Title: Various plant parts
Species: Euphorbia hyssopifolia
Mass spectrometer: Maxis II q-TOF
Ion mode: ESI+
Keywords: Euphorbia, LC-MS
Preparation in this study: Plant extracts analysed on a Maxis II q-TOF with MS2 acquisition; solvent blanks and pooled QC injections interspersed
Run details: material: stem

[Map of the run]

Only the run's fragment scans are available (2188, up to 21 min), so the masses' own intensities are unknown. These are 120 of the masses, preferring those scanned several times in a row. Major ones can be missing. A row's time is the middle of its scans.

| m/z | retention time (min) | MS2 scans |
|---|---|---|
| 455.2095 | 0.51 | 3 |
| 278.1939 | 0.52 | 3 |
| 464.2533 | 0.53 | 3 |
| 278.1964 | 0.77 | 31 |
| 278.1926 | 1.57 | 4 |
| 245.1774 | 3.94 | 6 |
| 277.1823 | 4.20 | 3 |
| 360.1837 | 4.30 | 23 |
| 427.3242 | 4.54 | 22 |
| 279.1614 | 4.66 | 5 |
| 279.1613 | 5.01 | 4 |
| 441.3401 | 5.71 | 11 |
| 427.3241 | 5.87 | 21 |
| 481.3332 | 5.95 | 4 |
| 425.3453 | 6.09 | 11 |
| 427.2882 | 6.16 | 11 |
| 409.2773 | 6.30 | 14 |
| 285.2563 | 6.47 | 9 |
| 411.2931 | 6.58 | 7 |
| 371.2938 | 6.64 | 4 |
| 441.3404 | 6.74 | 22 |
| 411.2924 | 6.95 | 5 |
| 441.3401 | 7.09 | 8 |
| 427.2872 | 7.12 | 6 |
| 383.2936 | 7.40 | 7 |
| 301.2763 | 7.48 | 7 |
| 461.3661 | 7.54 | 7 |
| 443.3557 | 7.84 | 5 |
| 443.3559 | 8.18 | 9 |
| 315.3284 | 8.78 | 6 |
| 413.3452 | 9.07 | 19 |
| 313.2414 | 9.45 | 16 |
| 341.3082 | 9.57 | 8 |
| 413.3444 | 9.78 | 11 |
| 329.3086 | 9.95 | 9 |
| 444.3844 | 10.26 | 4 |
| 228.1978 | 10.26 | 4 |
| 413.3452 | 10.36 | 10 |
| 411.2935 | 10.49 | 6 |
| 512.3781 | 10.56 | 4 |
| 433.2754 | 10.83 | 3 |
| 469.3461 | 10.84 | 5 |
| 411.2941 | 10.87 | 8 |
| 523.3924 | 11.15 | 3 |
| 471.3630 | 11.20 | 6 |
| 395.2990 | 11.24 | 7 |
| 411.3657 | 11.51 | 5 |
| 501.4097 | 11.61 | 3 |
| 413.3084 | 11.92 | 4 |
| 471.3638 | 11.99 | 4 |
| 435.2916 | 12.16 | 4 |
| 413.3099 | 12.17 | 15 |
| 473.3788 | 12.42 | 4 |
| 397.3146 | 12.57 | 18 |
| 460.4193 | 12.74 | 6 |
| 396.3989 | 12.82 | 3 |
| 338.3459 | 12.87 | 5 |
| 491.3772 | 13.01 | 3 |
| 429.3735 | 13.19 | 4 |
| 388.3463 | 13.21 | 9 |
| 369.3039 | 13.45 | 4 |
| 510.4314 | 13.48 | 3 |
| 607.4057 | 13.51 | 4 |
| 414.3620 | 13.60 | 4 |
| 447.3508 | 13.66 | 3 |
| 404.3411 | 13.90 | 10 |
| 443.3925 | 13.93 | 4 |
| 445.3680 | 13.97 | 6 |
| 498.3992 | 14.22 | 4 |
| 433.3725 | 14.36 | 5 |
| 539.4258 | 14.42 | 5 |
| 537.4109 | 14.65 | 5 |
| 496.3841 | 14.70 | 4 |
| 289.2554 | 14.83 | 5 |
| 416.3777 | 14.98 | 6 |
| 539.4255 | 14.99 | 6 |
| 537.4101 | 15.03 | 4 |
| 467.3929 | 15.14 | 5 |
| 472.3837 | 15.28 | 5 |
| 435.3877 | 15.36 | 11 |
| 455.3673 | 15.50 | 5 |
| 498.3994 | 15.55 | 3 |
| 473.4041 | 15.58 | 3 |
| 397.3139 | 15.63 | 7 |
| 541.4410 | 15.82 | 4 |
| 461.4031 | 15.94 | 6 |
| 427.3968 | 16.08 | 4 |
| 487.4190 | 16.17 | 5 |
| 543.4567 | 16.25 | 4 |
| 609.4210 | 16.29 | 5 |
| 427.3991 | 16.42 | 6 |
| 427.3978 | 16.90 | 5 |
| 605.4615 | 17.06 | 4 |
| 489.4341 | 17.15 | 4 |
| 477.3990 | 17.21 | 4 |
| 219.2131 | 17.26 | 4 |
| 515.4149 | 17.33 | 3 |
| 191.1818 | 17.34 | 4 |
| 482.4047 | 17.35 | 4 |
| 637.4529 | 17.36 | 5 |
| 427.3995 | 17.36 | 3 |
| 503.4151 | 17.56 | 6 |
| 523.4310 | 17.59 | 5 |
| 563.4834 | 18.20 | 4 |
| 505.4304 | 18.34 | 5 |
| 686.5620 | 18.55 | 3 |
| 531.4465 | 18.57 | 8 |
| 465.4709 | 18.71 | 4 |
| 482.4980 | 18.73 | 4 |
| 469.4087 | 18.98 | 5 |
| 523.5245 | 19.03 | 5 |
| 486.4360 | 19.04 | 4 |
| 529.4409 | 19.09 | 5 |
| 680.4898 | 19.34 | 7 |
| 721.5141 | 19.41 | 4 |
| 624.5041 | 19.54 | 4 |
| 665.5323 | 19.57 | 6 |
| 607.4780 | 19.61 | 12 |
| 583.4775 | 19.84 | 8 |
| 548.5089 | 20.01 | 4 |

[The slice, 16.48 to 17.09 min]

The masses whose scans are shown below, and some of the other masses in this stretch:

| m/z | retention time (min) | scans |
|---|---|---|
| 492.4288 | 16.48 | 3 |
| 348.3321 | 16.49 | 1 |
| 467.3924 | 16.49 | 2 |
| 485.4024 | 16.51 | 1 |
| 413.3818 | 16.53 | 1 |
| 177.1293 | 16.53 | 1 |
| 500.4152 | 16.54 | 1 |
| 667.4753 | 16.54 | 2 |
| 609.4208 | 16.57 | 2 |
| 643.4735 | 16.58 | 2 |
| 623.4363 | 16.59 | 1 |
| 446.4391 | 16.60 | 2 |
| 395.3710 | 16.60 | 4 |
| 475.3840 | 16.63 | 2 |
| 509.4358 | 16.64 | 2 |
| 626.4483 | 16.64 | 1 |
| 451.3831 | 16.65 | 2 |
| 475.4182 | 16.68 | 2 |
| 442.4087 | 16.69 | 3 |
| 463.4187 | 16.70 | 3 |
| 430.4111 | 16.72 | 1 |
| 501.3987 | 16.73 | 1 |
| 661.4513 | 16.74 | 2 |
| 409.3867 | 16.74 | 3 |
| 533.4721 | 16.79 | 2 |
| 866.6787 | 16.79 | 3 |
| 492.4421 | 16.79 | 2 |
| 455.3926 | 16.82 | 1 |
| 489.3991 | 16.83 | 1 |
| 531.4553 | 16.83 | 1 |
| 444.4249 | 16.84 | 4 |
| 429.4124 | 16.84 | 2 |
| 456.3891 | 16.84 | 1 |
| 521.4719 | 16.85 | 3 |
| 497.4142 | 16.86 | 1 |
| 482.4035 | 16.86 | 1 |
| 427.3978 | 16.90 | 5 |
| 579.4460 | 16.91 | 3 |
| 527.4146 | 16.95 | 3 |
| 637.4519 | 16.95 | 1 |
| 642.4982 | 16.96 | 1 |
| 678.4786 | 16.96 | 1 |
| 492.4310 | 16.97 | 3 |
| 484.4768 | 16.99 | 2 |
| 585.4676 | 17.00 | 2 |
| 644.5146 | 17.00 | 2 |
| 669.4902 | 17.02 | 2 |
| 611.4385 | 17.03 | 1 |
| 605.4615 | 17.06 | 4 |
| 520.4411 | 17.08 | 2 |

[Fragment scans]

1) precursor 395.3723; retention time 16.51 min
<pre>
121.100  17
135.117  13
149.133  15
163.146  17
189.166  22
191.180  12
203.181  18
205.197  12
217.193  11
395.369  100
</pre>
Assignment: Formula: undetermined. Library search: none.

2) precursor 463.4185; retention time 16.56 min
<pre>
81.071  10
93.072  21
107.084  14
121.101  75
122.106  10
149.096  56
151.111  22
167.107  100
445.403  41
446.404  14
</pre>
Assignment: Low-mass fragments fit 81.071 C6H9+. Formula candidates: C30H55O3+ 0.23. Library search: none.

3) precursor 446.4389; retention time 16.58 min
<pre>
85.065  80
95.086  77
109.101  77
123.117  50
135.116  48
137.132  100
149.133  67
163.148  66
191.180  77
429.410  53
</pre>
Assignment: Precursor loses NH3 to 429.410. C30H56NO+; most likely C30H52O as [M+NH4]+. No structure assigned. This scan alone may not settle the call.

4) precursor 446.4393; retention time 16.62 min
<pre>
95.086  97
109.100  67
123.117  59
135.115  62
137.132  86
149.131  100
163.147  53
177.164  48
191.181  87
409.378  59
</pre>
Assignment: Fragments: 191.181 C14H23+, 137.132 C10H17+, 109.100 C8H13+, 95.086 C7H11+. C30H56NO+; most likely C30H52O as [M+NH4]+. No structure assigned.

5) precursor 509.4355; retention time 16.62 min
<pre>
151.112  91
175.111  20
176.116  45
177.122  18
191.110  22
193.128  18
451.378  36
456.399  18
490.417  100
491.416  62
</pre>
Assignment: Tentative composition C30H57N2O4+. This scan alone may not settle the call.

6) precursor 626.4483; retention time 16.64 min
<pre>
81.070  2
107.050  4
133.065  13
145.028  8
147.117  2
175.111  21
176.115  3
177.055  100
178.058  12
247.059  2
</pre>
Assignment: C38H60NO6+; most likely C38H56O6 as [M+NH4]+. No structure assigned.

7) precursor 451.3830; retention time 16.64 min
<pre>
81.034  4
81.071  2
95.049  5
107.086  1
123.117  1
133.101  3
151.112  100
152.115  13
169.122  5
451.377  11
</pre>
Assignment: Formula candidates: C28H51O4+ 0.12. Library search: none.

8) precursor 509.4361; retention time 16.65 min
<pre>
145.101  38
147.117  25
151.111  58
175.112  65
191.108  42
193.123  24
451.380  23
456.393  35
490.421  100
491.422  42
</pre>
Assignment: Tentative composition C30H57N2O4+. This scan alone may not settle the call.

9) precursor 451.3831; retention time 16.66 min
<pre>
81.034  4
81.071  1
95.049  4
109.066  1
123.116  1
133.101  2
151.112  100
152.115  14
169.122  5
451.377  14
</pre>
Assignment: Formula candidates: C28H51O4+ 0.17. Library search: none.

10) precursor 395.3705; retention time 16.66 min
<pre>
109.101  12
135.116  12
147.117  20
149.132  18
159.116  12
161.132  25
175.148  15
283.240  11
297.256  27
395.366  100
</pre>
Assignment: Fragment formulas: 297.256 C22H33+, 175.148 C13H19+, 161.132 C12H17+. Tentative composition C29H47+.

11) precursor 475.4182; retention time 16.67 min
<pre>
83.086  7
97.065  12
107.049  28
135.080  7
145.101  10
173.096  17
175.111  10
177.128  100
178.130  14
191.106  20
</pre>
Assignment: Assigned product ions: 177.128 C12H17O+, 107.049 C7H7O+. Tentative composition C31H55O3+.

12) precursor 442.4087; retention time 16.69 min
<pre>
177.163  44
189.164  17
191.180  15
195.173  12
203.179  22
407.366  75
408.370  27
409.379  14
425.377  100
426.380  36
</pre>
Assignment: Tentative composition C30H52NO+. Another ion of the same compound would help confirm this.

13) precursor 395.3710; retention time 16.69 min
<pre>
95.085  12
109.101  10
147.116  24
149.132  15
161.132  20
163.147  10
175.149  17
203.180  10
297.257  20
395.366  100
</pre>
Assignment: Assigned ions: 297.257 C22H33+, 203.180 C15H23+, 175.149 C13H19+, 163.147 C12H19+, 161.132 C12H17+, 95.085 C7H11+. Tentative composition C29H47+.

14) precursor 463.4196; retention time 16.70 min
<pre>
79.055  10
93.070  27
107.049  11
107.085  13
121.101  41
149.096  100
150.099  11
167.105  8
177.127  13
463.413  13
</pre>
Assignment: Peaks explained: 149.096 C10H13O+, 93.070 C7H9+. Tentative composition C30H55O3+.

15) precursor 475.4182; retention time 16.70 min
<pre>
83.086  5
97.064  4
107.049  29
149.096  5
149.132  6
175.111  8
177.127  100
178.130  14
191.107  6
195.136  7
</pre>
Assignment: Fragment formulas: 177.127 C12H17O+, 175.111 C12H15O+, 107.049 C7H7O+. Tentative composition C31H55O3+.

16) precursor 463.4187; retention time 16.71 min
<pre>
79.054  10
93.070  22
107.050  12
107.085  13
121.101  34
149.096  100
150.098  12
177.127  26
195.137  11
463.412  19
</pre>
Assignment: Fragments: 177.127 C12H17O+, 149.096 C10H13O+, 93.070 C7H9+. Tentative composition C30H55O3+.

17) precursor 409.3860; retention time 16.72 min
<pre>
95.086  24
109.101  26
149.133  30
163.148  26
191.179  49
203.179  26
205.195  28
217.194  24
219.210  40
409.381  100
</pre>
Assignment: Composition C30H49+; not identified further. This scan alone may not settle the call.

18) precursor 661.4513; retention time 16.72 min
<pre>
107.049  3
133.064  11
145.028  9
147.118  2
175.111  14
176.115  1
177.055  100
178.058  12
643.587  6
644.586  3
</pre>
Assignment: Assigned ions: 177.055 C10H9O3+, 175.111 C12H15O+, 145.028 C9H5O2+, 133.064 C9H9O+. Tentative composition C42H61O6+.

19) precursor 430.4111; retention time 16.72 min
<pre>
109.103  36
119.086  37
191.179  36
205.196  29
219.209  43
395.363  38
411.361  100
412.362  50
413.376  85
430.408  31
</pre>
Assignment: Low-mass fragments fit 109.103 C8H13+. Formula: undetermined. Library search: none.

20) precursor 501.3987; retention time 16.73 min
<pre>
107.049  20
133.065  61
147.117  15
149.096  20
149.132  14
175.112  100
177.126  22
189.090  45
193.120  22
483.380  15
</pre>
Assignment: Tentative composition C32H53O4+. This scan alone may not settle the call.

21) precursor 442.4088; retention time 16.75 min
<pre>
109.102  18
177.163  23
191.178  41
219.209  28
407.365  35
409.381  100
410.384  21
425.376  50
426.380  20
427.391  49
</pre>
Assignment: Assigned product ions: 425.376 C30H49O+, 407.365 C30H47+, 219.209 C16H27+, 191.178 C14H23+. Composition C30H52NO+; not identified further. Class: Prenol lipids.

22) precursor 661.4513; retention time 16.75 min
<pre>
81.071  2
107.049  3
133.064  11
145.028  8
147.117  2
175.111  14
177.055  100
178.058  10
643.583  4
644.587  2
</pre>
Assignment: Assigned ions: 177.055 C10H9O3+, 175.111 C12H15O+. Tentative composition C42H61O6+.

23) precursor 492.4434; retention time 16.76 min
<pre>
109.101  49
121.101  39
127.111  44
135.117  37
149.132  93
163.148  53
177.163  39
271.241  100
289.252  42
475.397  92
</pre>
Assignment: Formula candidates: C31H58NO3+ 0.48. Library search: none.

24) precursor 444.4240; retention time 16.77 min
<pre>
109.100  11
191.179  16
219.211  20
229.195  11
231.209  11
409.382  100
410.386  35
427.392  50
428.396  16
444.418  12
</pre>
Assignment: Fragments: 427.392 C30H51O+, 409.382 C30H49+, 219.211 C16H27+, 191.179 C14H23+. C30H54NO+; most likely C30H50O as [M+NH4]+. No structure assigned. Class: Prenol lipids.

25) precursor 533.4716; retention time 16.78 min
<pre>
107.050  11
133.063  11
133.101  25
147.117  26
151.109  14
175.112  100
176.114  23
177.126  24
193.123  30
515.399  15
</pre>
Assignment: Formula candidates: C33H61N2O3+ 0.09. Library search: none.

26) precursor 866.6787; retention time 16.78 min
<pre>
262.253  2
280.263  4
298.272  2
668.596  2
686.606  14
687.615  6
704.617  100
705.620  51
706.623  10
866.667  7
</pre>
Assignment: Fragments: 704.617 C44H82NO5+, 686.606 C44H80NO4+, 280.263 C18H34NO+. Tentatively the lipid HexCer 44:3;O5 (C50H93NO11, [M+H-H2O]+).

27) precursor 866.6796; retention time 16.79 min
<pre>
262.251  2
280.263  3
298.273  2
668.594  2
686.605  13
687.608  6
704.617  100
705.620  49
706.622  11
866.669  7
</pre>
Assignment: Fragments: 704.617 C44H82NO5+, 686.605 C44H80NO4+. Tentatively the lipid HexCer 44:3;O5 (C50H93NO11, [M+H-H2O]+).

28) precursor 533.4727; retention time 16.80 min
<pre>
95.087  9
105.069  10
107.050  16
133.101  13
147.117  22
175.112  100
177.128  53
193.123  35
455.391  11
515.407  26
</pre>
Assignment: Low-mass fragments fit 95.087 C7H11+. Formula candidates: C30H65N2O3S+ 0.22. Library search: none.

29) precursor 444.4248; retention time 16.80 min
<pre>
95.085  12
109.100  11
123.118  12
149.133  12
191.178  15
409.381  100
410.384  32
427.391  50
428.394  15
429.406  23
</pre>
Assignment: Assigned ions: 427.391 C30H51O+, 409.381 C30H49+, 191.178 C14H23+, 109.100 C8H13+, 95.085 C7H11+. C30H54NO+; most likely C30H50O as [M+NH4]+. No structure assigned. Class: Prenol lipids.

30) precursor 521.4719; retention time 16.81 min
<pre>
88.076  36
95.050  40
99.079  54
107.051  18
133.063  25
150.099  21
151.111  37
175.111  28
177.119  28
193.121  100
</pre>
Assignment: Low-mass fragments fit 88.076 C4H10NO+. Formula candidates: C32H61N2O3+ 0.30. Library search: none.

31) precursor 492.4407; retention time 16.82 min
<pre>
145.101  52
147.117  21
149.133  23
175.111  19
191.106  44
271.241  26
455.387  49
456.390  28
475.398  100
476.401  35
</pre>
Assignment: Formula candidates: C31H58NO3+ 0.61. Under C31H58NO3+: assigned ions: 191.106 C12H15O2+, 175.111 C12H15O+, 145.101 C11H13+. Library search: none.

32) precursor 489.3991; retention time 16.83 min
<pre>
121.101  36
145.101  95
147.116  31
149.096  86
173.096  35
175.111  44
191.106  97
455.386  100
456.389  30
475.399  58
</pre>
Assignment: Formula: undetermined. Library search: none.

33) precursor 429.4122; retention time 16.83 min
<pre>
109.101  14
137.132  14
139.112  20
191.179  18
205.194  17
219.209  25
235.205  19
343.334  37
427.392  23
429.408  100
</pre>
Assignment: Tentative composition C30H53O+. Another ion of the same compound would help confirm this.

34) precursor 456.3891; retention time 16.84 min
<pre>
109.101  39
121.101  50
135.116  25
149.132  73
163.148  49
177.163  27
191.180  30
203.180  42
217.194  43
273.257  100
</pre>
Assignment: C30H50NO2+; most likely C30H46O2 as [M+NH4]+. No structure assigned. Class: Prenol lipids.

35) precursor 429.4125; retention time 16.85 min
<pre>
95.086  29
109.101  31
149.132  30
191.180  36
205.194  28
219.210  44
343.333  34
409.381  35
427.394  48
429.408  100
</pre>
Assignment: Tentative composition C30H53O+. Another ion of the same compound would help confirm this.

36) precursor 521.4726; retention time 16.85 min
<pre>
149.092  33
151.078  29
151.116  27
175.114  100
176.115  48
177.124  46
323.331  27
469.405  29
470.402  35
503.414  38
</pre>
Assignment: Formula: undetermined. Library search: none.

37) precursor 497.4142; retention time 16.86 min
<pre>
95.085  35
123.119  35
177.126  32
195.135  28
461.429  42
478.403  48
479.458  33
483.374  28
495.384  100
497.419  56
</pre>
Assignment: Tentative composition C32H53N2O2+. Another ion of the same compound would help confirm this.

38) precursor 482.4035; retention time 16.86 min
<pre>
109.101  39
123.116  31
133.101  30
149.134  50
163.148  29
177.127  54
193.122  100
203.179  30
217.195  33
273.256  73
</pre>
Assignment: Fragment formulas: 273.256 C20H33+, 193.122 C12H17O2+. C32H52NO2+; most likely C32H48O2 as [M+NH4]+. No structure assigned.

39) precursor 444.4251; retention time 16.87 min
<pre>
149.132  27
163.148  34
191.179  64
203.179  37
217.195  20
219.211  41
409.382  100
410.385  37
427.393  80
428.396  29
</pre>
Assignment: Tentative composition C30H54NO+. Another ion of the same compound would help confirm this.

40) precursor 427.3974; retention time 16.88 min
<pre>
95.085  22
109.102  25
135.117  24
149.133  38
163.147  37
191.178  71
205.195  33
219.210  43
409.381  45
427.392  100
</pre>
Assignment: Composition C30H51O+; not identified further. This scan alone may not settle the call.

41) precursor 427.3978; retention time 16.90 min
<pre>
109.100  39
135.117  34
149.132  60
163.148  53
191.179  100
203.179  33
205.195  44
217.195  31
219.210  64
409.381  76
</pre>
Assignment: C30H51O+; most likely C30H50O as [M+H]+. No structure assigned. This scan alone may not settle the call.

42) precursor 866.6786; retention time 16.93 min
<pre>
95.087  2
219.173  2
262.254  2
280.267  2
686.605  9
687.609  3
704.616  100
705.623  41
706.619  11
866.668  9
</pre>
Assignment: Peaks explained: 704.616 C44H82NO5+, 686.605 C44H80NO4+. Tentatively the lipid HexCer 44:3;O5 (C50H93NO11, [M+H-H2O]+).

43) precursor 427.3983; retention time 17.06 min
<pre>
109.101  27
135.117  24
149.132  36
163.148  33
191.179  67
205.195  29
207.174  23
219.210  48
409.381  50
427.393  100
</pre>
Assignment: C30H51O+; most likely C30H50O as [M+H]+. No structure assigned. This scan alone may not settle the call.

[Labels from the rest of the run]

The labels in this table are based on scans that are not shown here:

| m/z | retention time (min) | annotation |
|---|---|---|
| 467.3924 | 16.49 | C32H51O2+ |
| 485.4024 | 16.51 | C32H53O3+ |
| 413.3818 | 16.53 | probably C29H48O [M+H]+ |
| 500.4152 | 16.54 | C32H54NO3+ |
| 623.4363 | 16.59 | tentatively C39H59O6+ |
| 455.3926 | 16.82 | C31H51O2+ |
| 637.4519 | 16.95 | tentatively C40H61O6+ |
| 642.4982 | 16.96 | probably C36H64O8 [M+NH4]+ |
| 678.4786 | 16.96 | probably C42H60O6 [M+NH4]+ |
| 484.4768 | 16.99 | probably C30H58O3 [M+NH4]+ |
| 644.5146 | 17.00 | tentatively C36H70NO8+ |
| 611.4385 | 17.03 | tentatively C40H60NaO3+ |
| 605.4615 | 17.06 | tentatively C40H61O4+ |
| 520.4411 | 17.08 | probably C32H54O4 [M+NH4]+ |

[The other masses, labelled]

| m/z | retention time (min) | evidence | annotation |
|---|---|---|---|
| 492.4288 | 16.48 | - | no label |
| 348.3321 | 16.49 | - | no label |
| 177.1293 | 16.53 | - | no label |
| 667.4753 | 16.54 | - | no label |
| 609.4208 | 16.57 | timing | probably [M+H]+ of the molecule that gives 626.4483 (C38H56O6) |
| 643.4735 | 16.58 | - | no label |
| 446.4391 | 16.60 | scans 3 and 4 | probably C30H52O [M+NH4]+ |
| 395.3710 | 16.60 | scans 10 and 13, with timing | probably [M+H-H2O]+ of the molecule that gives 413.3818 (C29H48O) |
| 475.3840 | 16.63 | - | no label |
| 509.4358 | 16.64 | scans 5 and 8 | tentatively C30H57N2O4+ |
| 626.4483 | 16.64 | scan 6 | probably C38H56O6 [M+NH4]+ |
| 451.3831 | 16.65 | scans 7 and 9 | no label |
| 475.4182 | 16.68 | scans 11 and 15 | tentatively C31H55O3+ |
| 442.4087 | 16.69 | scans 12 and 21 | tentatively C30H52NO+ |
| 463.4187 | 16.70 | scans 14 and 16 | tentatively C30H55O3+ |
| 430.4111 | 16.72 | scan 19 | no label |
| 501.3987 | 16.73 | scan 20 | tentatively C32H53O4+ |
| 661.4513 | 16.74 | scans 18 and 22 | tentatively C42H61O6+ |
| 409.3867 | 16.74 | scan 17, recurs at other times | probably C30H49+ (perhaps background, or a peak's tail) |
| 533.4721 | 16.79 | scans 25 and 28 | no label |
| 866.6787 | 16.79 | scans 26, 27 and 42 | tentatively HexCer 44:3;O5, C50H93NO11 [M+H-H2O]+ |
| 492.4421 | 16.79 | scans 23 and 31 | no label |
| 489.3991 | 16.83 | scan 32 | no label |
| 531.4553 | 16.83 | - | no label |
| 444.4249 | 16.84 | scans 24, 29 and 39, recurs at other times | probably C30H50O [M+NH4]+ (perhaps background, or a peak's tail) |
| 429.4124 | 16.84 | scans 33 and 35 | tentatively C30H53O+ |
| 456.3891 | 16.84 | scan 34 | probably C30H46O2 [M+NH4]+ |
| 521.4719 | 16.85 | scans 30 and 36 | no label |
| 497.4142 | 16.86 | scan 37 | tentatively C32H53N2O2+ |
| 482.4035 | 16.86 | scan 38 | probably C32H48O2 [M+NH4]+ |
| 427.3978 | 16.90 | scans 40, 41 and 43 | probably C30H50O [M+H]+ |
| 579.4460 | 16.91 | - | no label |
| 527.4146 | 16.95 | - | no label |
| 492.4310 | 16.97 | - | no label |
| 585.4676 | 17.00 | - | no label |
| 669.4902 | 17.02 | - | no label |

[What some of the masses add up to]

- At 16.53 min, 2 masses probably come from one molecule, C29H48O: 413.3818 [M+H]+ and 395.3710 [M+H-H2O]+.
- At 16.64 min, 2 masses probably come from one molecule, C38H56O6: 626.4483 [M+NH4]+ and 609.4208 [M+H]+.